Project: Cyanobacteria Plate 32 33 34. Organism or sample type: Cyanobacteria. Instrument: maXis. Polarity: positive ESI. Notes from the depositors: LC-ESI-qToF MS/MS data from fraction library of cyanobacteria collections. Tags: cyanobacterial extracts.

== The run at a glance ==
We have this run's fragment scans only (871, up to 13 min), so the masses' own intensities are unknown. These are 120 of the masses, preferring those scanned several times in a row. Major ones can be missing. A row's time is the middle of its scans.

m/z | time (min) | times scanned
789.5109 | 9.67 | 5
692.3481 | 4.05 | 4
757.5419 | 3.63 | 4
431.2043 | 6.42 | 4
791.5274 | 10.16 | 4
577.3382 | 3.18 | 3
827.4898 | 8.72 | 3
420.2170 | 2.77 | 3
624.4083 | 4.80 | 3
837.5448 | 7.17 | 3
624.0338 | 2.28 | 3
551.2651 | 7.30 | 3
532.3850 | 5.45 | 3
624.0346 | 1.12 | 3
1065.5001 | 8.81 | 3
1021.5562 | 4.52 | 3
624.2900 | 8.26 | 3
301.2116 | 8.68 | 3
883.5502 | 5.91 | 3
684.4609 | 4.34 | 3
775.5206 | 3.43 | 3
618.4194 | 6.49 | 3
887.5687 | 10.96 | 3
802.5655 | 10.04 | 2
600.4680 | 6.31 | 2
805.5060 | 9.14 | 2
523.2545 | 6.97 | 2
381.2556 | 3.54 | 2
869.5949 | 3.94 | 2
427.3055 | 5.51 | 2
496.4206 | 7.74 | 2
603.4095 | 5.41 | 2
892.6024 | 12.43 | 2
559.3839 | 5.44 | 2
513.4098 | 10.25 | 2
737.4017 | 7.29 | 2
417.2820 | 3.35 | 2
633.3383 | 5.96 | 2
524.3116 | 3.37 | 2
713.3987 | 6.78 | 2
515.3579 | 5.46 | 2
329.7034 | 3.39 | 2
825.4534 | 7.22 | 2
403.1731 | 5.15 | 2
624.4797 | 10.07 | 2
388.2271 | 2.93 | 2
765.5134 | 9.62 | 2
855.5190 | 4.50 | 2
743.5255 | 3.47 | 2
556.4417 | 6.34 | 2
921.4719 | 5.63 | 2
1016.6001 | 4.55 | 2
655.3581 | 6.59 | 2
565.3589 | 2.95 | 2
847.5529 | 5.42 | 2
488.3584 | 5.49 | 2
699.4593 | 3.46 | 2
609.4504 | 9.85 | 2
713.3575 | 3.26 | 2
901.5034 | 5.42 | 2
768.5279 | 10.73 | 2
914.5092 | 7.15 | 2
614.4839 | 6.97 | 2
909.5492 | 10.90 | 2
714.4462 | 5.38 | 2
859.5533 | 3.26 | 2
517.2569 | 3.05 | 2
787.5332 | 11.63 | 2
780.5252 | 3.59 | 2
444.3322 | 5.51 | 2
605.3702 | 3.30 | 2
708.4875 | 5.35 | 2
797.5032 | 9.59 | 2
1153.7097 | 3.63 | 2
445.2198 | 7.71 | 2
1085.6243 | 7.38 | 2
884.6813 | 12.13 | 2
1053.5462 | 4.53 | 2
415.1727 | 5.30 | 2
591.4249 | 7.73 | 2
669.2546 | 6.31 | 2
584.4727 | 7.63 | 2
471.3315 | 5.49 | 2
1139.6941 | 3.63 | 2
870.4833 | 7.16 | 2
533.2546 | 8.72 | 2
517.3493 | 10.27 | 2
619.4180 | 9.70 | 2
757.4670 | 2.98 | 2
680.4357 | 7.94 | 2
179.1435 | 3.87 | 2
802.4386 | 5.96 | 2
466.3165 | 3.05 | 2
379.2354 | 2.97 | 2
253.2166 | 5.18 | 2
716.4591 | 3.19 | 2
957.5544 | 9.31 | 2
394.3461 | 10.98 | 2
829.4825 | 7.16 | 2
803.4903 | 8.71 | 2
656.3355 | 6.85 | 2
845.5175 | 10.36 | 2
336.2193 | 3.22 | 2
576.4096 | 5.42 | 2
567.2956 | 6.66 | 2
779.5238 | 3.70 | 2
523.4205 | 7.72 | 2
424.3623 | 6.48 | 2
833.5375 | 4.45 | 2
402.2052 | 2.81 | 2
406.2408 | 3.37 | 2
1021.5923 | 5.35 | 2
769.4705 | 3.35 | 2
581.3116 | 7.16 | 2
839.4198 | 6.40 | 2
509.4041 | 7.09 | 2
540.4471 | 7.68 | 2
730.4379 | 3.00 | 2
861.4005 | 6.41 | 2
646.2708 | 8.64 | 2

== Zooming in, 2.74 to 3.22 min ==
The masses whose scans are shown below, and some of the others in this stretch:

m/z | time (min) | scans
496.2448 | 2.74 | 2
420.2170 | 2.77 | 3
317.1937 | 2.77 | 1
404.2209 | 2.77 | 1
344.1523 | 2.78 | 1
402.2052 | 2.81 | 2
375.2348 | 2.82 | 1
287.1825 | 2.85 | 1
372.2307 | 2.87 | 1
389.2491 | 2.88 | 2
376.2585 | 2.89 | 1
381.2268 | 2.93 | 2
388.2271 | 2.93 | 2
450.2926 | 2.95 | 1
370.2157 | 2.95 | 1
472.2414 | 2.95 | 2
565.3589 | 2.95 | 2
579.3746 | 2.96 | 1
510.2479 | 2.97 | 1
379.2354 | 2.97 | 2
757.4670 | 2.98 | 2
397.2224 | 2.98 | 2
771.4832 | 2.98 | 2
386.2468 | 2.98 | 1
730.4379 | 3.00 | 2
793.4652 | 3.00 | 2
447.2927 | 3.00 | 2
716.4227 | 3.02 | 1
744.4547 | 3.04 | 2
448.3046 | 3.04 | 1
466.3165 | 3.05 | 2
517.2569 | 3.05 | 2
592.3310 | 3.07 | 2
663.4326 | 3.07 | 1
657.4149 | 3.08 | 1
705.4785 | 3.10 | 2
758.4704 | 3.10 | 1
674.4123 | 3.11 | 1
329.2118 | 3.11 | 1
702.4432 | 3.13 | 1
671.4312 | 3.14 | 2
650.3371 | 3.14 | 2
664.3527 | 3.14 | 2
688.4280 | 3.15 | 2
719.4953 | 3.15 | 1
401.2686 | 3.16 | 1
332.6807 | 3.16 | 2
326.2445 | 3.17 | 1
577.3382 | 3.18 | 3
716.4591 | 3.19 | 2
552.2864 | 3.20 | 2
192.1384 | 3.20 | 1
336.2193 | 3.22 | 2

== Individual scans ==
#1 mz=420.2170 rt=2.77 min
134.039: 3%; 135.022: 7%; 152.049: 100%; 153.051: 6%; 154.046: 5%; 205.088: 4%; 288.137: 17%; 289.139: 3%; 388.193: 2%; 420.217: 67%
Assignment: Formula candidates: C18H34N3O6S+ 0.16.

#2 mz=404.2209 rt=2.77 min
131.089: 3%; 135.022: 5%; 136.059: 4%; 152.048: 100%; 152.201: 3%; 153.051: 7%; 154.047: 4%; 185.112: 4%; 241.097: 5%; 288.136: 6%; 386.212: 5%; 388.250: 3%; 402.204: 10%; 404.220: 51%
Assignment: Formula candidates: C18H34N3O5S+ 0.24.

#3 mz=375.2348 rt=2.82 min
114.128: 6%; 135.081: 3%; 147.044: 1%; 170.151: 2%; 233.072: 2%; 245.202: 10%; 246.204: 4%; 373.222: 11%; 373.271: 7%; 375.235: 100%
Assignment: Low-mass fragments fit 135.081 C9H11O+, 114.128 C7H16N+.

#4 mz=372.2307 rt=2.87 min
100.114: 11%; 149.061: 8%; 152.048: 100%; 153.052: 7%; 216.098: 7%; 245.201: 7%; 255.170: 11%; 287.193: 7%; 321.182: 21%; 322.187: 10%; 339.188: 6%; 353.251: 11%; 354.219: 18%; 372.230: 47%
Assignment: Losses from the precursor: H2O to 354.219. Formula candidates: C18H34N3O3S+ 0.09.

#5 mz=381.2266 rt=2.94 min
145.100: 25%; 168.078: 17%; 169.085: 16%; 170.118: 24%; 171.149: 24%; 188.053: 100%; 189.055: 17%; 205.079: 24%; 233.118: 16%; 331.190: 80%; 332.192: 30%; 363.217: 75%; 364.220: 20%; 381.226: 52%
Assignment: Tentative composition C21H33O6+. Another ion of the same compound would help confirm this.

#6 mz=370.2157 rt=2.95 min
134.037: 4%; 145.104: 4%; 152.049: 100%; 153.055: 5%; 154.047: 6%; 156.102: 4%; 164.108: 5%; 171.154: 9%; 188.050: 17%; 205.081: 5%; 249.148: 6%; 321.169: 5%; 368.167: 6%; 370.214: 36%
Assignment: C21H28N3O3+; most likely C21H27N3O3 as [M+H]+. No structure assigned. A better scan would help confirm this. Confidence 0.78.
Fragment ions:
370.214 C21H28N3O3+ (precursor)
249.148 C15H21O3+
164.108 C10H14NO+
152.049 C11H6N+

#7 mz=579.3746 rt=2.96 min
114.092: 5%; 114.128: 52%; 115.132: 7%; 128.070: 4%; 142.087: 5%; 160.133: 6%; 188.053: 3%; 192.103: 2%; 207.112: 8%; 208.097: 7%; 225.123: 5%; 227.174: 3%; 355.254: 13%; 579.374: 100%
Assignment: C30H51N4O7+; most likely C30H50N4O7 as [M+H]+. No structure assigned. Confidence 0.71. Likely class: Peptidomimetics.
Fragment ions:
579.374 C30H51N4O7+ (precursor)
355.254 C14H35N4O6+
227.174 C12H23N2O2+
225.123 C11H17N2O3+
208.097 C11H14NO3+
207.112 C11H15N2O2+
160.133 C8H18NO2+
142.087 C7H12NO2+
128.070 C6H10NO2+
114.128 C7H16N+
114.092 C6H12NO+

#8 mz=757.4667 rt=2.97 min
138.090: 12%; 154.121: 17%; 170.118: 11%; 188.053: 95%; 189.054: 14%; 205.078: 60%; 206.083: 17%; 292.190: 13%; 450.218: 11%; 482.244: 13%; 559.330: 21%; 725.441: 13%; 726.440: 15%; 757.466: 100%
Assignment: C40H65N6O6S+; most likely C40H64N6O6S as [M+H]+. No structure assigned. Confidence 0.97.
Fragment ions:
757.466 C40H65N6O6S+ (precursor)
725.441 C39H61N6O5S+ loss of CH4O
292.190 C17H26NO3+
205.078 C11H13N2S+
188.053 C11H10NS+
170.118 C9H16NO2+
138.090 C6H10N4+•
Structure candidates for C40H64N6O6S [M+H]+, most likely first:
CCC(C)C(C(CC(=O)N1CCCC1C(OC)C(C)C(=O)NC(Cc1ccccc1)c1nccs1)OC)N(C)C(=O)C(NC(=O)C(C)(C)NC)C(C)C: 0.18
CCC(C)C(C(CC(=O)N1CCCC1C(OC)C(C)C(=O)NC(Cc1ccccc1)c1nccs1)OC)N(C)C(=O)C(NC(=O)C(C)(C)CN)C(C)C: 0.07
CCC(C)C(C(CC(=O)N1CCCC1C(OC)C(C)C(=O)NC(Cc1ccccc1)c1nccs1)OC)N(C)C(=O)C(NC(=O)C(N)C(C)C)C(C)C: 0.04
something else: 0.71

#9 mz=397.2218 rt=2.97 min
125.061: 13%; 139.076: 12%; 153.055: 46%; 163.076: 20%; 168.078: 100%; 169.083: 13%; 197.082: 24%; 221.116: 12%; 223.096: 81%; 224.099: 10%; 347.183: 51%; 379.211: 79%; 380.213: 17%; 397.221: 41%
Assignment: Ion formula C21H33O7+; adduct and structure open. Confidence 0.94.
Fragment ions:
397.221 C21H33O7+ (precursor)
379.211 C21H31O6+ loss of H2O
347.183 C20H27O5+
223.096 C12H15O4+
221.116 C13H17O3+
197.082 C10H13O4+
168.078 C9H12O3+•
163.076 C10H11O2+
153.055 C8H9O3+
139.076 C8H11O2+

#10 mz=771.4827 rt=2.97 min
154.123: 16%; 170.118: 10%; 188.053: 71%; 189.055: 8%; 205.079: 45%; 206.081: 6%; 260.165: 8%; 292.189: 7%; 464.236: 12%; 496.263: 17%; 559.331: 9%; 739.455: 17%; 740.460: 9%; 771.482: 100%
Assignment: C41H67N6O6S+; most likely C41H66N6O6S as [M+H]+. No structure assigned. Confidence 0.98. Likely class: Peptidomimetics.
Fragment ions:
771.482 C41H67N6O6S+ (precursor)
740.460 C40H64N6O5S+•
739.455 C40H63N6O5S+ loss of CH4O
496.263 C28H38N3O3S+
464.236 C27H34N3O2S+
260.165 C16H22NO2+
205.079 C11H13N2S+
188.053 C11H10NS+
170.118 C9H16NO2+
154.123 C9H16NO+

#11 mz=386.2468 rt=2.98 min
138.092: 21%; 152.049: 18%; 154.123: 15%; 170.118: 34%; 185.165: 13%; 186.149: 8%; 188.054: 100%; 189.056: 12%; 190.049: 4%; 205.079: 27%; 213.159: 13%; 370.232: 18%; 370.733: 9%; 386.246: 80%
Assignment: Low-mass fragments fit 170.118 C9H16NO2+, 138.092 C8H12NO+. Formula candidates: C19H36N3O3S+ 0.14.

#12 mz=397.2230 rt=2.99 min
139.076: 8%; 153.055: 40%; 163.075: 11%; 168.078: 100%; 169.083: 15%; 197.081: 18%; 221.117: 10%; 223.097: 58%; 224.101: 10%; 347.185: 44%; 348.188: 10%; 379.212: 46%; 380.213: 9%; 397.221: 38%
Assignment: C21H33O7+; most likely C21H32O7 as [M+H]+. No structure assigned. Confidence 0.92.
Fragment ions:
397.221 C21H33O7+ (precursor)
379.212 C21H31O6+ loss of H2O
347.185 C20H27O5+
223.097 C12H15O4+
221.117 C13H17O3+
197.081 C10H13O4+
168.078 C9H12O3+•
163.075 C10H11O2+
153.055 C8H9O3+
139.076 C8H11O2+

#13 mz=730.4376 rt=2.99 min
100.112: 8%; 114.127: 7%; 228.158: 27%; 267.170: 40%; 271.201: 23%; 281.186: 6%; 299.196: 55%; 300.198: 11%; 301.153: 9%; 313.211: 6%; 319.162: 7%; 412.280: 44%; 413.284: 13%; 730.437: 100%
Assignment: Low-mass fragments fit 114.127 C7H16N+, 100.112 C6H14N+.

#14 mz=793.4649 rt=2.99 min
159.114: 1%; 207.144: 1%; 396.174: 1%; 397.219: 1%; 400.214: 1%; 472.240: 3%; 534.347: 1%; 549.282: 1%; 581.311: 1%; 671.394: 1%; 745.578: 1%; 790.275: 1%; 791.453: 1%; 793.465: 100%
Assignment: Appears at about the same time as scan 10, and the two masses fit one molecule, C41H66N6O6S, as [M+H]+ there and [M+Na]+ here. The ion is then C41H66N6NaO6S+.
Fragment ions:
793.465 C41H66N6NaO6S+ (precursor)
207.144 C7H19N4O3+
Structure candidates for C41H66N6O6S [M+Na]+, most likely first:
CCC(C)C(C(CC(=O)N1CCCC1C(OC)C(C)C(=O)NC(Cc1ccccc1)c1nccs1)OC)N(C)C(=O)C(NC(=O)C(NC)C(C)C)C(C)C: 0.42
CCC(C)C(C(CC(=O)N1CCCC1C(OC)C(C)C(=O)NC(Cc1ccccc1)c1nccs1)OC)N(C)C(=O)C(NC(=O)C(C)(C)CNC)C(C)C: 0.12
something else: 0.46

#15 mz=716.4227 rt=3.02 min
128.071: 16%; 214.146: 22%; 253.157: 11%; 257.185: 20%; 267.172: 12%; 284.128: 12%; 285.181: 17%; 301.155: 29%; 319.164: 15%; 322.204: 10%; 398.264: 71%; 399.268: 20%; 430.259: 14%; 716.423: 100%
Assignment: Low-mass fragments fit 128.071 C6H10NO2+.

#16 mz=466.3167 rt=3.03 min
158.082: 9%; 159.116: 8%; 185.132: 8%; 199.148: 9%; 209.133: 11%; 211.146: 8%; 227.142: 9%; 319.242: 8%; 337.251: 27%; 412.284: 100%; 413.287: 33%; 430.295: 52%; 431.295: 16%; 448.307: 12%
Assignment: [M+H]+ of glycocholic acid (C26H43NO6); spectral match. CC(CCC(=O)NCC(=O)O)C1CCC2C3C(O)CC4CC(O)CCC4(C)C3CC(O)C12C.
Fragment ions:
448.307 C26H42NO5+ loss of H2O
430.295 C26H40NO4+ loss of 2 H2O
412.284 C26H38NO3+ loss of 3 H2O
337.251 C24H33O+
319.242 C24H31+
227.142 C16H19O+
209.133 C16H17+
199.148 C15H19+
185.132 C14H17+
159.116 C12H15+
158.082 C7H12NO3+ from *C(C)CCC(=O)NCC(=O)O

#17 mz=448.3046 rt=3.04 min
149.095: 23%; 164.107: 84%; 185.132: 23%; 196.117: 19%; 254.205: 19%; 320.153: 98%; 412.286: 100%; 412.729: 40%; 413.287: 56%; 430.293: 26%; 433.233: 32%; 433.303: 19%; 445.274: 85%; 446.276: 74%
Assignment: Elutes with scan 16, and the two masses fit one molecule, C26H43NO6, as [M+H]+ there and [M+H-H2O]+ here. The ion is then C26H42NO5+.

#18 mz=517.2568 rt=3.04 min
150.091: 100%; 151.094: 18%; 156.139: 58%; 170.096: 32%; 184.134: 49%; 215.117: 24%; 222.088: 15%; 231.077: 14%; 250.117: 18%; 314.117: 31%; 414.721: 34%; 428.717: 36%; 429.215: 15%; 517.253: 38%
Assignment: Low-mass fragments fit 156.139 C9H18NO+.

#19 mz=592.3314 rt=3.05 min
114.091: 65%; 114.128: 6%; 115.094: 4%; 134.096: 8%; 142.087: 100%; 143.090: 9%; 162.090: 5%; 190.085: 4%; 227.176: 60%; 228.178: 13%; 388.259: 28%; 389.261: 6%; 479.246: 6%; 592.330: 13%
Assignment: Low-mass fragments fit 142.087 C7H12NO2+, 134.096 C9H12N+, 114.128 C7H16N+.

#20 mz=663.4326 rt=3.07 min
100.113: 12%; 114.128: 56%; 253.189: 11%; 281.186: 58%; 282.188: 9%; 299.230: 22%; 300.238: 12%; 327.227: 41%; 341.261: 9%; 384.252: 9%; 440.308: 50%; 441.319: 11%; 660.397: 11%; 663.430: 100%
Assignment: Low-mass fragments fit 114.128 C7H16N+, 100.113 C6H14N+.

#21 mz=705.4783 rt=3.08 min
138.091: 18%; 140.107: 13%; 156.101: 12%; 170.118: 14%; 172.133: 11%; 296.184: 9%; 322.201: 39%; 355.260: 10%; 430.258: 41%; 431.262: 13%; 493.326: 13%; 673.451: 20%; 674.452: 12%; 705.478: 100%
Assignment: Losses from the precursor: CH4O to 673.451.

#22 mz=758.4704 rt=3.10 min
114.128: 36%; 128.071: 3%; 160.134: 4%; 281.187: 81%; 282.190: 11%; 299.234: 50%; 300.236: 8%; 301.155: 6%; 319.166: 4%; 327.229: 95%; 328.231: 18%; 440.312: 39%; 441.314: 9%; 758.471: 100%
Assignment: Tentative composition C40H64N5O9+. Confidence 0.51.
Fragment ions:
758.471 C40H64N5O9+ (precursor)
440.312 C23H42N3O5+
327.229 C17H31N2O4+
319.166 C17H23N2O4+
301.155 C17H21N2O3+
299.234 C16H31N2O3+
281.187 C15H25N2O3+
114.128 C7H16N+

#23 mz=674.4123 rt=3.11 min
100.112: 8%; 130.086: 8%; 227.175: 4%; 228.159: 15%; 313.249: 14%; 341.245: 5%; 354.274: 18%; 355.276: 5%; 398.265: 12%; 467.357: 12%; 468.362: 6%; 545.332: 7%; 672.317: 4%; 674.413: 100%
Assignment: C35H56N5O8+; most likely C35H55N5O8 as [M+H]+. No structure assigned. A better scan would help confirm this. Confidence 0.90.
Fragment ions:
674.413 C35H56N5O8+ (precursor)
545.332 C29H45N4O6+
398.265 C20H36N3O5+
354.274 C19H36N3O3+
341.245 C18H33N2O4+
313.249 C17H33N2O3+
228.159 C12H22NO3+
227.175 C12H23N2O2+
130.086 C6H12NO2+
100.112 C6H14N+

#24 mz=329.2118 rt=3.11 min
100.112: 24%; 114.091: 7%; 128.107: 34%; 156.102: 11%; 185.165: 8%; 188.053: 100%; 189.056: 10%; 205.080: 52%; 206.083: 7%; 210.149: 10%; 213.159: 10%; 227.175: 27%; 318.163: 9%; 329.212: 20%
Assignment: Tentative composition C21H29O3+. The call may need more than this one scan. Much of the strong signal is not assigned to this ion.

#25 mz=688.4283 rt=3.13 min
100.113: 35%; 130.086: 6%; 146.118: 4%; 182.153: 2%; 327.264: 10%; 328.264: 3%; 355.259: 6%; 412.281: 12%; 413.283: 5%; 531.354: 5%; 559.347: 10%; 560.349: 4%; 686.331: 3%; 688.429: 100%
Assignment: C36H58N5O8+; most likely C36H57N5O8 as [M+H]+. No structure assigned. Confidence 0.99.
Fragment ions:
688.429 C36H58N5O8+ (precursor)
559.347 C30H47N4O6+
412.281 C21H38N3O5+
355.259 C19H35N2O4+
328.264 C22H34NO+
327.264 C18H35N2O3+
146.118 C7H16NO2+
130.086 C6H12NO2+
100.113 C6H14N+

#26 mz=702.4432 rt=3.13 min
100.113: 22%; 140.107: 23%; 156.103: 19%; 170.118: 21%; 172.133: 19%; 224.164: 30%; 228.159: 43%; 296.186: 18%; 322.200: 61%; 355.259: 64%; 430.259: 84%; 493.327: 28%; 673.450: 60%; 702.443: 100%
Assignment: Low-mass fragments fit 170.118 C9H16NO2+, 156.103 C8H14NO2+, 100.113 C6H14N+.

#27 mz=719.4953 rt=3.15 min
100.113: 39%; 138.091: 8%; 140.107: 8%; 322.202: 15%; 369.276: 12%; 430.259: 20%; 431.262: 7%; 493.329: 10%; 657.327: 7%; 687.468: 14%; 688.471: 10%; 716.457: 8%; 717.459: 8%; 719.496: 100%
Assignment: Tentative composition C39H67N4O8+. Confidence 0.57.
Fragment ions:
719.496 C39H67N4O8+ (precursor)
687.468 C38H63N4O7+ loss of CH4O
493.329 C27H45N2O6+
430.259 C25H36NO5+
369.276 C20H37N2O4+
322.202 C18H28NO4+
140.107 C8H14NO+
138.091 C8H12NO+
100.113 C6H14N+

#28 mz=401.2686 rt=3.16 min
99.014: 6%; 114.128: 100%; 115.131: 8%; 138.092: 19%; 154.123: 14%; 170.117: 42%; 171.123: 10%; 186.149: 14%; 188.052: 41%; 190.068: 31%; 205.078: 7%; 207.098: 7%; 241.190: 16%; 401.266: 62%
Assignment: Low-mass fragments fit 138.092 C8H12NO+, 114.128 C7H16N+.

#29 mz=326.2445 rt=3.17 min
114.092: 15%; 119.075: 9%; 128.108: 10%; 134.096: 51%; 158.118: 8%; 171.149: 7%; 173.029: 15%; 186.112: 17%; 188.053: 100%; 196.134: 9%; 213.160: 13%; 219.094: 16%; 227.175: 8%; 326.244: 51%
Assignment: Low-mass fragments fit 158.118 C8H16NO2+, 134.096 C9H12N+, 128.108 C7H14NO+, 114.092 C6H12NO+.

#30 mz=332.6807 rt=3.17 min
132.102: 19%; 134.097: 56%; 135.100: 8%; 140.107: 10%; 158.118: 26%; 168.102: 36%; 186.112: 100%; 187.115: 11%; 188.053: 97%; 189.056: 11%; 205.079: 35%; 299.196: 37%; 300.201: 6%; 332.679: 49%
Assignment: No confident match or formula.

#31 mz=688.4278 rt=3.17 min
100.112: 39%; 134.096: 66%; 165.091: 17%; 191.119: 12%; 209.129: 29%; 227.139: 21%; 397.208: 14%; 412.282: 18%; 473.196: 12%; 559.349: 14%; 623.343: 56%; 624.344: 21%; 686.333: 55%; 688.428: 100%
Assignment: C36H58N5O8+; most likely C36H57N5O8 as [M+H]+. No structure assigned. A better scan would help confirm this. Confidence 0.91.
Fragment ions:
688.428 C36H58N5O8+ (precursor)
397.208 C18H29N4O6+
227.139 C11H19N2O3+
209.129 C11H17N2O2+
191.119 C11H15N2O+
165.091 C10H13O2+
134.096 C9H12N+
100.112 C6H14N+

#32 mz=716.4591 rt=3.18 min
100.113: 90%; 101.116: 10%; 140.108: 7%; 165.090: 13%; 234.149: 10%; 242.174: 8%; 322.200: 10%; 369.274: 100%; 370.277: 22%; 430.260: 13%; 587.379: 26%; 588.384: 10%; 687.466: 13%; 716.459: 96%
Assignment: Low-mass fragments fit 140.108 C8H14NO+, 100.113 C6H14N+.

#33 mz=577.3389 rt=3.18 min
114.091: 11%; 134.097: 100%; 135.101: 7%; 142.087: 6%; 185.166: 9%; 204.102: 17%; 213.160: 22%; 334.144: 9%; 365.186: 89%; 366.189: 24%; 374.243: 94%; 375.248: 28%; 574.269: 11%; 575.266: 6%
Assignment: Low-mass fragments fit 142.087 C7H12NO2+, 134.097 C9H12N+.

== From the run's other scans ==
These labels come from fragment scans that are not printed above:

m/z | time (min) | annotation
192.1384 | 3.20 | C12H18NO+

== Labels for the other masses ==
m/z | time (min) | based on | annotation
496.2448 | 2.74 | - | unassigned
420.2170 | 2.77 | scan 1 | unassigned
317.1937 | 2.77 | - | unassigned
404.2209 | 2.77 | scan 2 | unassigned
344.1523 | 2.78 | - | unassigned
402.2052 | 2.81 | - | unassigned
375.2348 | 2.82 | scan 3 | unassigned
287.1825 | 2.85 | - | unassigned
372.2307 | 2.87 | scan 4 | unassigned
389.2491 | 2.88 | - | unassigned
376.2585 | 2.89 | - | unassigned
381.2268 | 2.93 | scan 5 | tentatively C21H33O6+
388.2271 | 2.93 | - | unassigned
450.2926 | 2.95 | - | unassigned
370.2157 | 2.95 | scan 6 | probably C21H27N3O3 [M+H]+
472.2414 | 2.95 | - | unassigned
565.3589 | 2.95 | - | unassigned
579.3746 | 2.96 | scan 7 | probably C30H50N4O7 [M+H]+
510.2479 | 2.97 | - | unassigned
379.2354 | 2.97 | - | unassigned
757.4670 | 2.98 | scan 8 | probably C40H64N6O6S [M+H]+
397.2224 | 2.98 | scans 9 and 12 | probably C21H32O7 [M+H]+
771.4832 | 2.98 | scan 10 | probably C41H66N6O6S [M+H]+
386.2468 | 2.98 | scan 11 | unassigned
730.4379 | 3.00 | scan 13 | unassigned
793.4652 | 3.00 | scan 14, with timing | probably [M+Na]+ of the molecule that gives 771.4832 (C41H66N6O6S)
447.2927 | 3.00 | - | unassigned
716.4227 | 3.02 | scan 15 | unassigned
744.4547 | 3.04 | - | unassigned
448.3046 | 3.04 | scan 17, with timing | probably [M+H-H2O]+ of the molecule that gives 466.3165 (putatively glycocholic acid)
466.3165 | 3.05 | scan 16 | putatively glycocholic acid, C26H43NO6 [M+H]+
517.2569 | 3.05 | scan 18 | unassigned
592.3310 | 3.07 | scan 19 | unassigned
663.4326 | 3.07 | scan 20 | unassigned
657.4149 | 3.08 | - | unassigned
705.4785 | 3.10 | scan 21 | unassigned
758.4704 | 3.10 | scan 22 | tentatively C40H64N5O9+
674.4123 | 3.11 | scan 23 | probably C35H55N5O8 [M+H]+
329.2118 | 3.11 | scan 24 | tentatively C21H29O3+ (the spectrum may be mixed)
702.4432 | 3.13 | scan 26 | unassigned
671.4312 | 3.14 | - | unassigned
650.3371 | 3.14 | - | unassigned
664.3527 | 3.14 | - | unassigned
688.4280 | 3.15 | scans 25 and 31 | probably C36H57N5O8 [M+H]+
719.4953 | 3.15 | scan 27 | tentatively C39H67N4O8+
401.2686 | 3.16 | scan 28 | unassigned
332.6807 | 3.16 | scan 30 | unassigned
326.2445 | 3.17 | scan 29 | unassigned
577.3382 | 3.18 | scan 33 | unassigned
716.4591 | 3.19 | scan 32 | unassigned
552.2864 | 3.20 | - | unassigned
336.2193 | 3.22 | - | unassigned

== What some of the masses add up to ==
- At 2.98 min, 2 masses probably come from one molecule, C41H66N6O6S: 771.4832 [M+H]+ and 793.4652 [M+Na]+.
- At 3.05 min, 2 masses probably come from one molecule, putatively glycocholic acid (C26H43NO6): 466.3165 [M+H]+ and 448.3046 [M+H-H2O]+.